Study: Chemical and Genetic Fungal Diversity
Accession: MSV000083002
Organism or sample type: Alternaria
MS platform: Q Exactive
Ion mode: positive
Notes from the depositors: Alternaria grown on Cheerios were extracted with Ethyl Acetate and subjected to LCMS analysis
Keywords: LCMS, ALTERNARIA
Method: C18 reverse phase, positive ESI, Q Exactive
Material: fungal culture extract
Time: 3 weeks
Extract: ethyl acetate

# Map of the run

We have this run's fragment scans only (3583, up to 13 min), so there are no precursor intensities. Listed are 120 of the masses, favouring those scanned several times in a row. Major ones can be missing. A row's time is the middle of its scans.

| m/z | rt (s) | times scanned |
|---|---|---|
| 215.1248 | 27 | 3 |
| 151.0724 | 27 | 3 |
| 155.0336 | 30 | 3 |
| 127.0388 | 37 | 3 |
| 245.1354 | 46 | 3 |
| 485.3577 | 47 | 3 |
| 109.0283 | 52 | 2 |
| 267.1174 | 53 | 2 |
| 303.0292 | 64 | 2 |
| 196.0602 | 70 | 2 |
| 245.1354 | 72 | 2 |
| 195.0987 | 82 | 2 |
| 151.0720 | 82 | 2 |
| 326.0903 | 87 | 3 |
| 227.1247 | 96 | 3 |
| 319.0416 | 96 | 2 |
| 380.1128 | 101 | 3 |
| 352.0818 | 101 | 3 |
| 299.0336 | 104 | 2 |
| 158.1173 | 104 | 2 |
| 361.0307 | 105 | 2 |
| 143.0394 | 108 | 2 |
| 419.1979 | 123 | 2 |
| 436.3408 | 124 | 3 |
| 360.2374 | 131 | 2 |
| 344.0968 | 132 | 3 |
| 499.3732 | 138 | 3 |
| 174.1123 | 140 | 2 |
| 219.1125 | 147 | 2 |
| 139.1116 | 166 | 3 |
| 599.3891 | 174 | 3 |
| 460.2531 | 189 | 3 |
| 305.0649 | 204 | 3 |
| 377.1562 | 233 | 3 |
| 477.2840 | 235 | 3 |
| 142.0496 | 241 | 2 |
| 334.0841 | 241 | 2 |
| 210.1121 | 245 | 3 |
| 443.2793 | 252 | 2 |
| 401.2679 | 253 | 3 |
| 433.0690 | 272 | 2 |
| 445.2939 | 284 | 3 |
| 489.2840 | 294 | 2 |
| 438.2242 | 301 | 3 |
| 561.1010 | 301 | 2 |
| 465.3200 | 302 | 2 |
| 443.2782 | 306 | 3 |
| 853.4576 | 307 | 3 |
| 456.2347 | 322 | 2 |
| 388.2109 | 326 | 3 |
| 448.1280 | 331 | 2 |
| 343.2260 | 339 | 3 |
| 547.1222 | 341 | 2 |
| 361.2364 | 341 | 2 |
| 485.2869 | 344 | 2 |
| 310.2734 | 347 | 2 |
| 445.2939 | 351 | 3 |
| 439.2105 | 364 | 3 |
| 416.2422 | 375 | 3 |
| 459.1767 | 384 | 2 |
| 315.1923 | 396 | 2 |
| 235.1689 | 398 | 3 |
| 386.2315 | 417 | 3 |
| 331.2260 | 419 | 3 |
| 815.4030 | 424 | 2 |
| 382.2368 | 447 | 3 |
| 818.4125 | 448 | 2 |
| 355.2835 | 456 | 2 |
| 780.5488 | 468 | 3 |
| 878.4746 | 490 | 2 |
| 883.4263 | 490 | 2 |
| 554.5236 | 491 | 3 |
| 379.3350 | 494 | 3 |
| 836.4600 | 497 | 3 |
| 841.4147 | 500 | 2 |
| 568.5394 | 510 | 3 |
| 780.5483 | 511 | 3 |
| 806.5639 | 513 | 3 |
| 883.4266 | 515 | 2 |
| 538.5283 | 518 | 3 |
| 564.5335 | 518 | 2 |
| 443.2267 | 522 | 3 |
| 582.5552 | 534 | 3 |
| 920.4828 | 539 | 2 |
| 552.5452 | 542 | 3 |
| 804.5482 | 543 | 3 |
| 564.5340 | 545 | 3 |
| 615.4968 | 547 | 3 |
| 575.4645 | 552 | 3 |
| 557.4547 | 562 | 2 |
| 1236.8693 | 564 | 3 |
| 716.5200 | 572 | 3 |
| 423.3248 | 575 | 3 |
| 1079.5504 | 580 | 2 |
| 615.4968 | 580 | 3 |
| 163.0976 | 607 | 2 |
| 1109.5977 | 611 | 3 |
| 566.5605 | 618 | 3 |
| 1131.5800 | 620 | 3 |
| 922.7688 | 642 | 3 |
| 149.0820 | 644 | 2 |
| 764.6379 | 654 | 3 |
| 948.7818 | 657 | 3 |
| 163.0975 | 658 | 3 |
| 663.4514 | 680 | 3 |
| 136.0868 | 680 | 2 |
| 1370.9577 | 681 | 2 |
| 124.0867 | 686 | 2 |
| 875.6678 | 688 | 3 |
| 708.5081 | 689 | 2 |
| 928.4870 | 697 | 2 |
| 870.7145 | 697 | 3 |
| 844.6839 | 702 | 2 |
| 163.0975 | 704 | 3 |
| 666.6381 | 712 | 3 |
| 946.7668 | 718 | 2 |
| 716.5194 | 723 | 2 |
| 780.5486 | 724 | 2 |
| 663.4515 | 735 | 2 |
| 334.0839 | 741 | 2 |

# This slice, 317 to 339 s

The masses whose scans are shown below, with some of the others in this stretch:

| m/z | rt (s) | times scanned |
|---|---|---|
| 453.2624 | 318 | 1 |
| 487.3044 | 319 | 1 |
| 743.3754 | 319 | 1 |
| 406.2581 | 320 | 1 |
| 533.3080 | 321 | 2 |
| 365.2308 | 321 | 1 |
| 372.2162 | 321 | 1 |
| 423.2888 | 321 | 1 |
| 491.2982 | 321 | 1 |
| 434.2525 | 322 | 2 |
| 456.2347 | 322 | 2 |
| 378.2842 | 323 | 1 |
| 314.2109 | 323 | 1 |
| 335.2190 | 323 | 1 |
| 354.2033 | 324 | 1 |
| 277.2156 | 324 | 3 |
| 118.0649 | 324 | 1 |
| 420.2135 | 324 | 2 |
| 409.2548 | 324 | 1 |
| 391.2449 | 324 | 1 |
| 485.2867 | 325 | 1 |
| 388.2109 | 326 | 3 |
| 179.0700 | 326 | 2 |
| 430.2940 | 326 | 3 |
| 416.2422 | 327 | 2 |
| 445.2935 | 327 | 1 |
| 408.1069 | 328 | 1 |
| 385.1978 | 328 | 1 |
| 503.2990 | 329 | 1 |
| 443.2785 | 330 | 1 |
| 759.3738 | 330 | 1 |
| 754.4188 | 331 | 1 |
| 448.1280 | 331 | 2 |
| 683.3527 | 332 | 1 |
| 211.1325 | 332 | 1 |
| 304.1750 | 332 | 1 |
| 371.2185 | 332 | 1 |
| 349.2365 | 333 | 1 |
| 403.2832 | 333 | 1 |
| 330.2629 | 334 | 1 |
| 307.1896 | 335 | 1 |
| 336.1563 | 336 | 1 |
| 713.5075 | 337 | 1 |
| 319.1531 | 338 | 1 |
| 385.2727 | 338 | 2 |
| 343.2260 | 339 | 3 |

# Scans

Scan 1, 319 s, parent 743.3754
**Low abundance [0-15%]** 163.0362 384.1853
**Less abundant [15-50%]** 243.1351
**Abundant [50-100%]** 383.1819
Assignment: Best ion formula, uncertain: C42H56NaO10+.
Assigned peaks:
163.0362 C7H8NaO3+
243.1351 C14H20NaO2+
383.1819 C21H28NaO5+

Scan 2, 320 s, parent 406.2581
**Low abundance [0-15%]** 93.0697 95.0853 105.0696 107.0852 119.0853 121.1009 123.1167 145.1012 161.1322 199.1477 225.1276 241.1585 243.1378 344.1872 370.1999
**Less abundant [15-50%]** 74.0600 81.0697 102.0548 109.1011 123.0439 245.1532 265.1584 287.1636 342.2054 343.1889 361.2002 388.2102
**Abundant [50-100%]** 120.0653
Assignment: Composition C23H36NO5+; not identified further. This scan alone may not settle the call.
Assigned peaks:
81.0697 C6H9+
93.0697 C7H9+
95.0853 C7H11+
105.0696 C8H9+
107.0852 C8H11+
109.1011 C8H13+
119.0853 C9H11+
123.0439 C7H7O2+
123.1167 C9H15+
145.1012 C11H13+
161.1322 C12H17+
199.1477 C15H19+
241.1585 C17H21O+
243.1378 C16H19O2+
245.1532 C16H21O2+
287.1636 C18H23O3+
342.2054 C21H28NO3+
343.1889 C21H27O4+
361.2002 C21H29O5+ (loss of C2H7N)

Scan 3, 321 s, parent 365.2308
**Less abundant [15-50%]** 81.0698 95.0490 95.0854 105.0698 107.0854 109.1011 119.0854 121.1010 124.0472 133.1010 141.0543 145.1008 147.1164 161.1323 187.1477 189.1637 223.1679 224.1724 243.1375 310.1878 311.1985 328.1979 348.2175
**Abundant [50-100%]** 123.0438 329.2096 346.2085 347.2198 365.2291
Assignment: Precursor loses H2O to 347.2198, 2 H2O to 329.2096, 3 H2O to 311.1985. Small ions: 161.1323 C12H17+, 147.1164 C11H15+, 145.1008 C11H13+, 141.0543 C7H9O3+, 133.1010 C10H13+, 123.0438 C7H7O2+, 119.0854 C9H11+, 109.1011 C8H13+, 107.0854 C8H11+, 105.0698 C8H9+, 95.0854 C7H11+, 95.0490 C6H7O+, 81.0698 C6H9+.

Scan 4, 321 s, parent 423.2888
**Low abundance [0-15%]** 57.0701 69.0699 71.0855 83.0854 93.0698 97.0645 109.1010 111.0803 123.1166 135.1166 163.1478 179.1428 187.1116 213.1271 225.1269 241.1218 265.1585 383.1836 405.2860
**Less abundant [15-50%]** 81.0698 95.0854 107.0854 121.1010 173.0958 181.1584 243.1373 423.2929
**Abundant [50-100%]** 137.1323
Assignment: Best ion formula, uncertain: C28H39O3+.
Assigned peaks:
57.0701 C4H9+
69.0699 C5H9+
71.0855 C5H11+
81.0698 C6H9+
83.0854 C6H11+
93.0698 C7H9+
95.0854 C7H11+
97.0645 C6H9O+
107.0854 C8H11+
109.1010 C8H13+
111.0803 C7H11O+
123.1166 C9H15+
135.1166 C10H15+
137.1323 C10H17+
163.1478 C12H19+
173.0958 C12H13O+
179.1428 C12H19O+
181.1584 C12H21O+
187.1116 C13H15O+
213.1271 C15H17O+
225.1269 C16H17O+
241.1218 C16H17O2+
243.1373 C16H19O2+
265.1585 C19H21O+
423.2929 precursor

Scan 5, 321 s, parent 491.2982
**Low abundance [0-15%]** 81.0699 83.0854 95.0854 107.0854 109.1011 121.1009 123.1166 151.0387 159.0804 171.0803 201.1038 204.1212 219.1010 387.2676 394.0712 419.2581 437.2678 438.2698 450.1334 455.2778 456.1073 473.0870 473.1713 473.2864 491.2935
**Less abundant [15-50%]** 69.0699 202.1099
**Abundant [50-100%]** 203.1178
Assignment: Composition C28H43O7+; not identified further. This scan alone may not settle the call. Some main peaks are unassigned, so the spectrum may be mixed.

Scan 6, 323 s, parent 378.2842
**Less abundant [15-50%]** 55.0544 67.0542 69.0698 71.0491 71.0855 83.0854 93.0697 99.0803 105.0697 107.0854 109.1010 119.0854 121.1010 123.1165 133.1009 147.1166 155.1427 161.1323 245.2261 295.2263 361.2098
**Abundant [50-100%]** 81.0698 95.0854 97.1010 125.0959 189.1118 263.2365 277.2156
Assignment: Ion C19H40NO6+, likely [M+NH4]+ of C19H36O6; structure open.
Assigned peaks:
55.0544 C4H7+
67.0542 C5H7+
69.0698 C5H9+
71.0491 C4H7O+
71.0855 C5H11+
81.0698 C6H9+
83.0854 C6H11+
93.0697 C7H9+
95.0854 C7H11+
97.1010 C7H13+
99.0803 C6H11O+
105.0697 C8H9+
107.0854 C8H11+
109.1010 C8H13+
119.0854 C9H11+
123.1165 C9H15+
125.0959 C8H13O+
133.1009 C10H13+
147.1166 C11H15+
155.1427 C10H19O+
161.1323 C12H17+
189.1118 C9H17O4+
245.2261 C18H29+
263.2365 C18H31O+
277.2156 C18H29O2+
295.2263 C18H31O3+

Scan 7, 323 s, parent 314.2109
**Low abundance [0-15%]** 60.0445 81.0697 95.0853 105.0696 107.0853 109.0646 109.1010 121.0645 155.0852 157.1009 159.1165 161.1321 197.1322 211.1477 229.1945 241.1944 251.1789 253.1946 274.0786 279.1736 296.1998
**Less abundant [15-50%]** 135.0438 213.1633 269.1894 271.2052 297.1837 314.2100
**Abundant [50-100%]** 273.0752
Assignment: Best ion formula, uncertain: C20H28NO2+.
Assigned peaks:
60.0445 C2H6NO+
81.0697 C6H9+
95.0853 C7H11+
105.0696 C8H9+
107.0853 C8H11+
109.0646 C7H9O+
109.1010 C8H13+
121.0645 C8H9O+
135.0438 C8H7O2+
155.0852 C12H11+
157.1009 C12H13+
159.1165 C12H15+
161.1321 C12H17+
197.1322 C15H17+
211.1477 C16H19+
213.1633 C16H21+
229.1945 C17H25+ (loss of C3H3NO2)
241.1944 C18H25+ (loss of C2H3NO2)
251.1789 C19H23+ (loss of CH5NO2)
253.1946 C19H25+ (loss of CH3NO2)
269.1894 C19H25O+ (loss of CH3NO)
271.2052 C19H27O+ (loss of HNCO)
279.1736 C20H23O+ (loss of H2O + NH3)
296.1998 C20H26NO+ (loss of H2O)
297.1837 C20H25O2+ (loss of NH3)
314.2100 precursor

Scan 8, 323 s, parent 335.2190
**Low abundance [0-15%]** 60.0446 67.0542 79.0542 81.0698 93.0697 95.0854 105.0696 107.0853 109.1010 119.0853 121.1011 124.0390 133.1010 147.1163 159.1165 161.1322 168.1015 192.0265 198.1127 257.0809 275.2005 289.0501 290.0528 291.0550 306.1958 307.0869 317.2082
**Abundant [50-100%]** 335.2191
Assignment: Ion C18H32NaO4+, likely [M+Na]+ of C18H32O4; structure open. This scan alone may not settle the call.
Assigned peaks:
67.0542 C5H7+
79.0542 C6H7+
81.0698 C6H9+
93.0697 C7H9+
95.0854 C7H11+
105.0696 C8H9+
107.0853 C8H11+
109.1010 C8H13+
119.0853 C9H11+
133.1010 C10H13+
147.1163 C11H15+
159.1165 C12H15+
161.1322 C12H17+
275.2005 C18H27O2+
317.2082 C18H30NaO3+ (loss of H2O)
335.2191 precursor

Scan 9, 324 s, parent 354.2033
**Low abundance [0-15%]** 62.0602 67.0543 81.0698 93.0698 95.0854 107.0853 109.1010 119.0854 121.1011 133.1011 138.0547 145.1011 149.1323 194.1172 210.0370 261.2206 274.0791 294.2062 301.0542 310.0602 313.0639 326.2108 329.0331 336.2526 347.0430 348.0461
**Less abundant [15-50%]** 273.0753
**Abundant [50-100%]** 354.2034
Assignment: Small ions: 149.1323 C11H17+, 145.1011 C11H13+, 138.0547 C7H8NO2+, 133.1011 C10H13+, 119.0854 C9H11+, 109.1010 C8H13+, 107.0853 C8H11+, 95.0854 C7H11+, 93.0698 C7H9+, 81.0698 C6H9+, 67.0543 C5H7+, 62.0602 C2H8NO+.

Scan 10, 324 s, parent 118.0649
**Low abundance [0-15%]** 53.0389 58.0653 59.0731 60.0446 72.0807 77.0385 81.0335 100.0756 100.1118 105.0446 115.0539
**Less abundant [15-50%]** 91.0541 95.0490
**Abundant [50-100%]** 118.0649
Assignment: Composition C8H8N+; not identified further.

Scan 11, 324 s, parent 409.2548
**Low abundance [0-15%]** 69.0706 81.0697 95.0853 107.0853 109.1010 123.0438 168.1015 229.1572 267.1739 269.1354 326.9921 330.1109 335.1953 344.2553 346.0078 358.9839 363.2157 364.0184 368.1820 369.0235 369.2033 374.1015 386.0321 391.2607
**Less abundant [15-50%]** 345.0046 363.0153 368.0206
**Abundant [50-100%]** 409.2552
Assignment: Best ion formula, uncertain: C21H38NaO6+. This scan alone may not settle the call.

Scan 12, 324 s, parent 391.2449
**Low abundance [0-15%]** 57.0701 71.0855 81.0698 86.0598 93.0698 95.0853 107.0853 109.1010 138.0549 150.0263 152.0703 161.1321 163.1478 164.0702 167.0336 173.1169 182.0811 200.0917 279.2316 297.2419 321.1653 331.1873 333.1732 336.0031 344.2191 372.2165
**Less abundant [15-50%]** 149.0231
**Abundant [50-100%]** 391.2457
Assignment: Best ion formula, uncertain: C21H36NaO5+.
Assigned peaks:
57.0701 C4H9+
71.0855 C5H11+
81.0698 C6H9+
95.0853 C7H11+
107.0853 C8H11+
109.1010 C8H13+
149.0231 C8H5O3+
167.0336 C8H7O4+
173.1169 C9H17O3+
279.2316 C18H31O2+
297.2419 C18H33O3+ (loss of C3H3NaO2)
331.1873 C18H28NaO4+ (loss of C3H8O)
391.2457 precursor

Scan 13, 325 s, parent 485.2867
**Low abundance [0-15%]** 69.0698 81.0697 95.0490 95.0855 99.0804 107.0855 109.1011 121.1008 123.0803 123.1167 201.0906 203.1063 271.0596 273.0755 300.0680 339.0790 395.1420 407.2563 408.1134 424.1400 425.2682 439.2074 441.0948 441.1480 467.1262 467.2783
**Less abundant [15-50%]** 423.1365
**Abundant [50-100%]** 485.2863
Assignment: Composition C27H42NaO6+; not identified further. This scan alone may not settle the call.

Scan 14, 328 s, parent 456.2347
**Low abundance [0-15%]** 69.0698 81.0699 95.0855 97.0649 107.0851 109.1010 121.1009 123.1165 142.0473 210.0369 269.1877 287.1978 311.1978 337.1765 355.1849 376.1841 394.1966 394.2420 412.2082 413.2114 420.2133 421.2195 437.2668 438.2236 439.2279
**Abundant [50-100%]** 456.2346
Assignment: Ion C24H35NNaO6+, likely [M+Na]+ of C24H35NO6; structure open.
Assigned peaks:
69.0698 C5H9+
81.0699 C6H9+
95.0855 C7H11+
97.0649 C6H9O+
107.0851 C8H11+
109.1010 C8H13+
123.1165 C9H15+
142.0473 C4H9NNaO3+
210.0369 C7H9NNaO5+
269.1877 C17H26NaO+
287.1978 C17H28NaO2+
311.1978 C19H28NaO2+
337.1765 C20H26NaO3+
412.2082 C22H31NNaO5+ (loss of C2H4O)
438.2236 C24H33NNaO5+ (loss of H2O)
456.2346 precursor

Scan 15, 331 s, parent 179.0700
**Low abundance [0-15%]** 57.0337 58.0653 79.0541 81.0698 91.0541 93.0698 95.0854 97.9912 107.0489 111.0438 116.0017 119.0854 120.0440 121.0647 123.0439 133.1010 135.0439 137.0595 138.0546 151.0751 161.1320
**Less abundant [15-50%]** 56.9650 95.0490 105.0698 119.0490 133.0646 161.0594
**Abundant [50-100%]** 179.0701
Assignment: Composition C10H11O3+; not identified further.
Assigned peaks:
57.0337 C3H5O+
79.0541 C6H7+
81.0698 C6H9+ (loss of C4H2O3)
91.0541 C7H7+ (loss of C3H4O3)
93.0698 C7H9+ (loss of C3H2O3)
95.0490 C6H7O+ (loss of C4H4O2)
95.0854 C7H11+ (loss of C3O3)
105.0698 C8H9+ (loss of C2H2O3)
107.0489 C7H7O+ (loss of C3H4O2)
111.0438 C6H7O2+ (loss of C4H4O)
119.0490 C8H7O+ (loss of C2H4O2)
121.0647 C8H9O+ (loss of C2H2O2)
123.0439 C7H7O2+ (loss of C3H4O)
133.0646 C9H9O+ (loss of CH2O2)
135.0439 C8H7O2+ (loss of C2H4O)
137.0595 C8H9O2+ (loss of C2H2O)
151.0751 C9H11O2+ (loss of CO)
161.0594 C10H9O2+ (loss of H2O)
179.0701 precursor

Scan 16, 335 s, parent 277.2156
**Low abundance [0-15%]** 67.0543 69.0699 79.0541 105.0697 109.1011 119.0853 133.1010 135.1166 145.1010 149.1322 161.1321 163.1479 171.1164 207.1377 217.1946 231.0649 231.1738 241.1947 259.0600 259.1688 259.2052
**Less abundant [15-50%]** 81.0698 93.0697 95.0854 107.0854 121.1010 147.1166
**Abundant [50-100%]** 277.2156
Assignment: Composition C18H29O2+; not identified further.
Assigned peaks:
67.0543 C5H7+
69.0699 C5H9+
79.0541 C6H7+
81.0698 C6H9+
93.0697 C7H9+
95.0854 C7H11+
105.0697 C8H9+
107.0854 C8H11+
109.1011 C8H13+
119.0853 C9H11+
133.1010 C10H13+
135.1166 C10H15+
145.1010 C11H13+
147.1166 C11H15+
149.1322 C11H17+
161.1321 C12H17+
163.1479 C12H19+
207.1377 C13H19O2+ (loss of C5H10)
217.1946 C16H25+ (loss of C2H4O2)
231.1738 C16H23O+ (loss of C2H6O)
241.1947 C18H25+ (loss of 2 H2O)
259.2052 C18H27O+ (loss of H2O)
277.2156 precursor

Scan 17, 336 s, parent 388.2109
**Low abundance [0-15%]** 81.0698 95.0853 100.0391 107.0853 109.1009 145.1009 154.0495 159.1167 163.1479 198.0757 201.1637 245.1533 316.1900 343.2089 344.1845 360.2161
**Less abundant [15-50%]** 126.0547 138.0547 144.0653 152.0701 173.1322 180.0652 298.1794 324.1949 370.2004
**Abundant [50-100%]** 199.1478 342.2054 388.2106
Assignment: Ion C22H30NO5+, likely [M+H]+ of C22H29NO5; structure open.
Assigned peaks:
81.0698 C6H9+
95.0853 C7H11+
100.0391 C4H6NO2+
107.0853 C8H11+
109.1009 C8H13+
126.0547 C6H8NO2+
138.0547 C7H8NO2+
144.0653 C6H10NO3+
145.1009 C11H13+
152.0701 C8H10NO2+
154.0495 C7H8NO3+
159.1167 C12H15+
163.1479 C12H19+
173.1322 C13H17+
180.0652 C9H10NO3+
198.0757 C9H12NO4+
199.1478 C15H19+
201.1637 C15H21+
245.1533 C16H21O2+
298.1794 C19H24NO2+ (loss of C3H6O3)
316.1900 C19H26NO3+ (loss of C3H4O2)
324.1949 C21H26NO2+ (loss of CH2O2 + H2O)
342.2054 C21H28NO3+ (loss of CH2O2)
344.1845 C20H26NO4+ (loss of C2H4O)
360.2161 C21H30NO4+ (loss of CO)
370.2004 C22H28NO4+ (loss of H2O)
388.2106 precursor

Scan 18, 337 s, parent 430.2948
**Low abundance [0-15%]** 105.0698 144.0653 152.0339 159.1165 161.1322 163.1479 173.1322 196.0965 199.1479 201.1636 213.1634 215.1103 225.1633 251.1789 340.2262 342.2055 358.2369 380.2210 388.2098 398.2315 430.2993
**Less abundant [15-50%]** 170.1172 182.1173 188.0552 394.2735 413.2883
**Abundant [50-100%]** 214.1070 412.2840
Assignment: Level 3: C26H39NO4 | [M+H]+ | C1(C)CC(C)CC2C=CC(C3(C)OC3C)C(C(=O)c3c(O)c(C(C)CC)n(C)c3O)C12 or isomer.
Assigned peaks:
105.0698 C8H9+
159.1165 C12H15+
161.1322 C12H17+
163.1479 C12H19+
170.1172 C9H16NO2+
182.1173 C10H16NO2+
196.0965 C10H14NO3+
201.1636 C15H21+
213.1634 C16H21+
214.1070 C10H16NO4+
225.1633 C17H21+
340.2262 C22H30NO2+ (loss of C4H10O2)
358.2369 C22H32NO3+ (loss of C4H8O)
394.2735 C26H36NO2+ (loss of 2 H2O)
412.2840 C26H38NO3+ (loss of H2O)
430.2993 precursor

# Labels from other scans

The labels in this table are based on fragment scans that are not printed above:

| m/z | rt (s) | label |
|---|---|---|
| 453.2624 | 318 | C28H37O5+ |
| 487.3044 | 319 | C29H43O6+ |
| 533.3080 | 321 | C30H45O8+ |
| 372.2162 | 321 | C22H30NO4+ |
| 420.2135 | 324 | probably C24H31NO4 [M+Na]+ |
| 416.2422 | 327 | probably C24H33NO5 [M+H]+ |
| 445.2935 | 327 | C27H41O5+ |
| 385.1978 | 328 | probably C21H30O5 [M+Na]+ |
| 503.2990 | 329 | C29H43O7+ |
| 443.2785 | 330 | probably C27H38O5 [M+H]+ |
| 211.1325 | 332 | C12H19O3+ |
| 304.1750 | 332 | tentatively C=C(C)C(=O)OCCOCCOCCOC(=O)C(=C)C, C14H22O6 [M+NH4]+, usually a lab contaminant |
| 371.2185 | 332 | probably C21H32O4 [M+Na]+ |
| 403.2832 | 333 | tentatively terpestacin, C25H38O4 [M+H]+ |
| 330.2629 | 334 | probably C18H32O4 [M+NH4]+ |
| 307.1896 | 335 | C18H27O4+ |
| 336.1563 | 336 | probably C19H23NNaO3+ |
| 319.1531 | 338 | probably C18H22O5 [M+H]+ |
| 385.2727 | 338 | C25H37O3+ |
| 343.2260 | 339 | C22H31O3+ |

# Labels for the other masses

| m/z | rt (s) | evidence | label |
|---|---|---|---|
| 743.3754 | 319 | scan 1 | tentatively C42H56NaO10+ |
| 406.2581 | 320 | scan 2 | probably C23H36NO5+ |
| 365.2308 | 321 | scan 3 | not assigned |
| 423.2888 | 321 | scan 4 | tentatively C28H39O3+ |
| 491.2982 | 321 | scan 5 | probably C28H43O7+ (the spectrum may be mixed) |
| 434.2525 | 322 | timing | probably [M+H]+ of the molecule that gives 456.2347 (C24H35NO6) |
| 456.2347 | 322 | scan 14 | probably C24H35NO6 [M+Na]+ |
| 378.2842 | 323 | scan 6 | probably C19H36O6 [M+NH4]+ |
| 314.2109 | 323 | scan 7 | tentatively C20H28NO2+ |
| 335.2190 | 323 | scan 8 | probably C18H32O4 [M+Na]+ |
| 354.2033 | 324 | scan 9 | not assigned |
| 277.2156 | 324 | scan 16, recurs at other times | C18H29O2+ (perhaps background, or a peak's tail) |
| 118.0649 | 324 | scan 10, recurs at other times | probably C8H8N+ (perhaps background, or a peak's tail) |
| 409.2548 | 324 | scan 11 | tentatively C21H38NaO6+ |
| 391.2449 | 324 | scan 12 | tentatively C21H36NaO5+ |
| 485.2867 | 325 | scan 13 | probably C27H42NaO6+ |
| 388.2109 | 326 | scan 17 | probably C22H29NO5 [M+H]+ |
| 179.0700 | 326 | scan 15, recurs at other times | C10H11O3+ (perhaps background, or a peak's tail) |
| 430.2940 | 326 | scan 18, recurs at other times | tentatively CCC(C)c1c(O)c(C(=O)C2C3C(C)CC(C)CC3C=CC2C2(C)OC2C)c(O)n1C or an isomer, C26H39NO4 [M+H]+ (perhaps background, or a peak's tail) |
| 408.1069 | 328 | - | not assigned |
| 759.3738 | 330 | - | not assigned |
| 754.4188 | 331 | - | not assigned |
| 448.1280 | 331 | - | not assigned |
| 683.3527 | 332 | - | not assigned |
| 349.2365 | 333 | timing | probably [M+H]+ of the molecule that gives 371.2185 (C21H32O4) |
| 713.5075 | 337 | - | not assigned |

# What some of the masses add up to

- At 322 s, 2 masses probably come from one molecule, C24H35NO6: 456.2347 [M+Na]+ and 434.2525 [M+H]+.
- At 332 s, 2 masses probably come from one molecule, C21H32O4: 371.2185 [M+Na]+ and 349.2365 [M+H]+.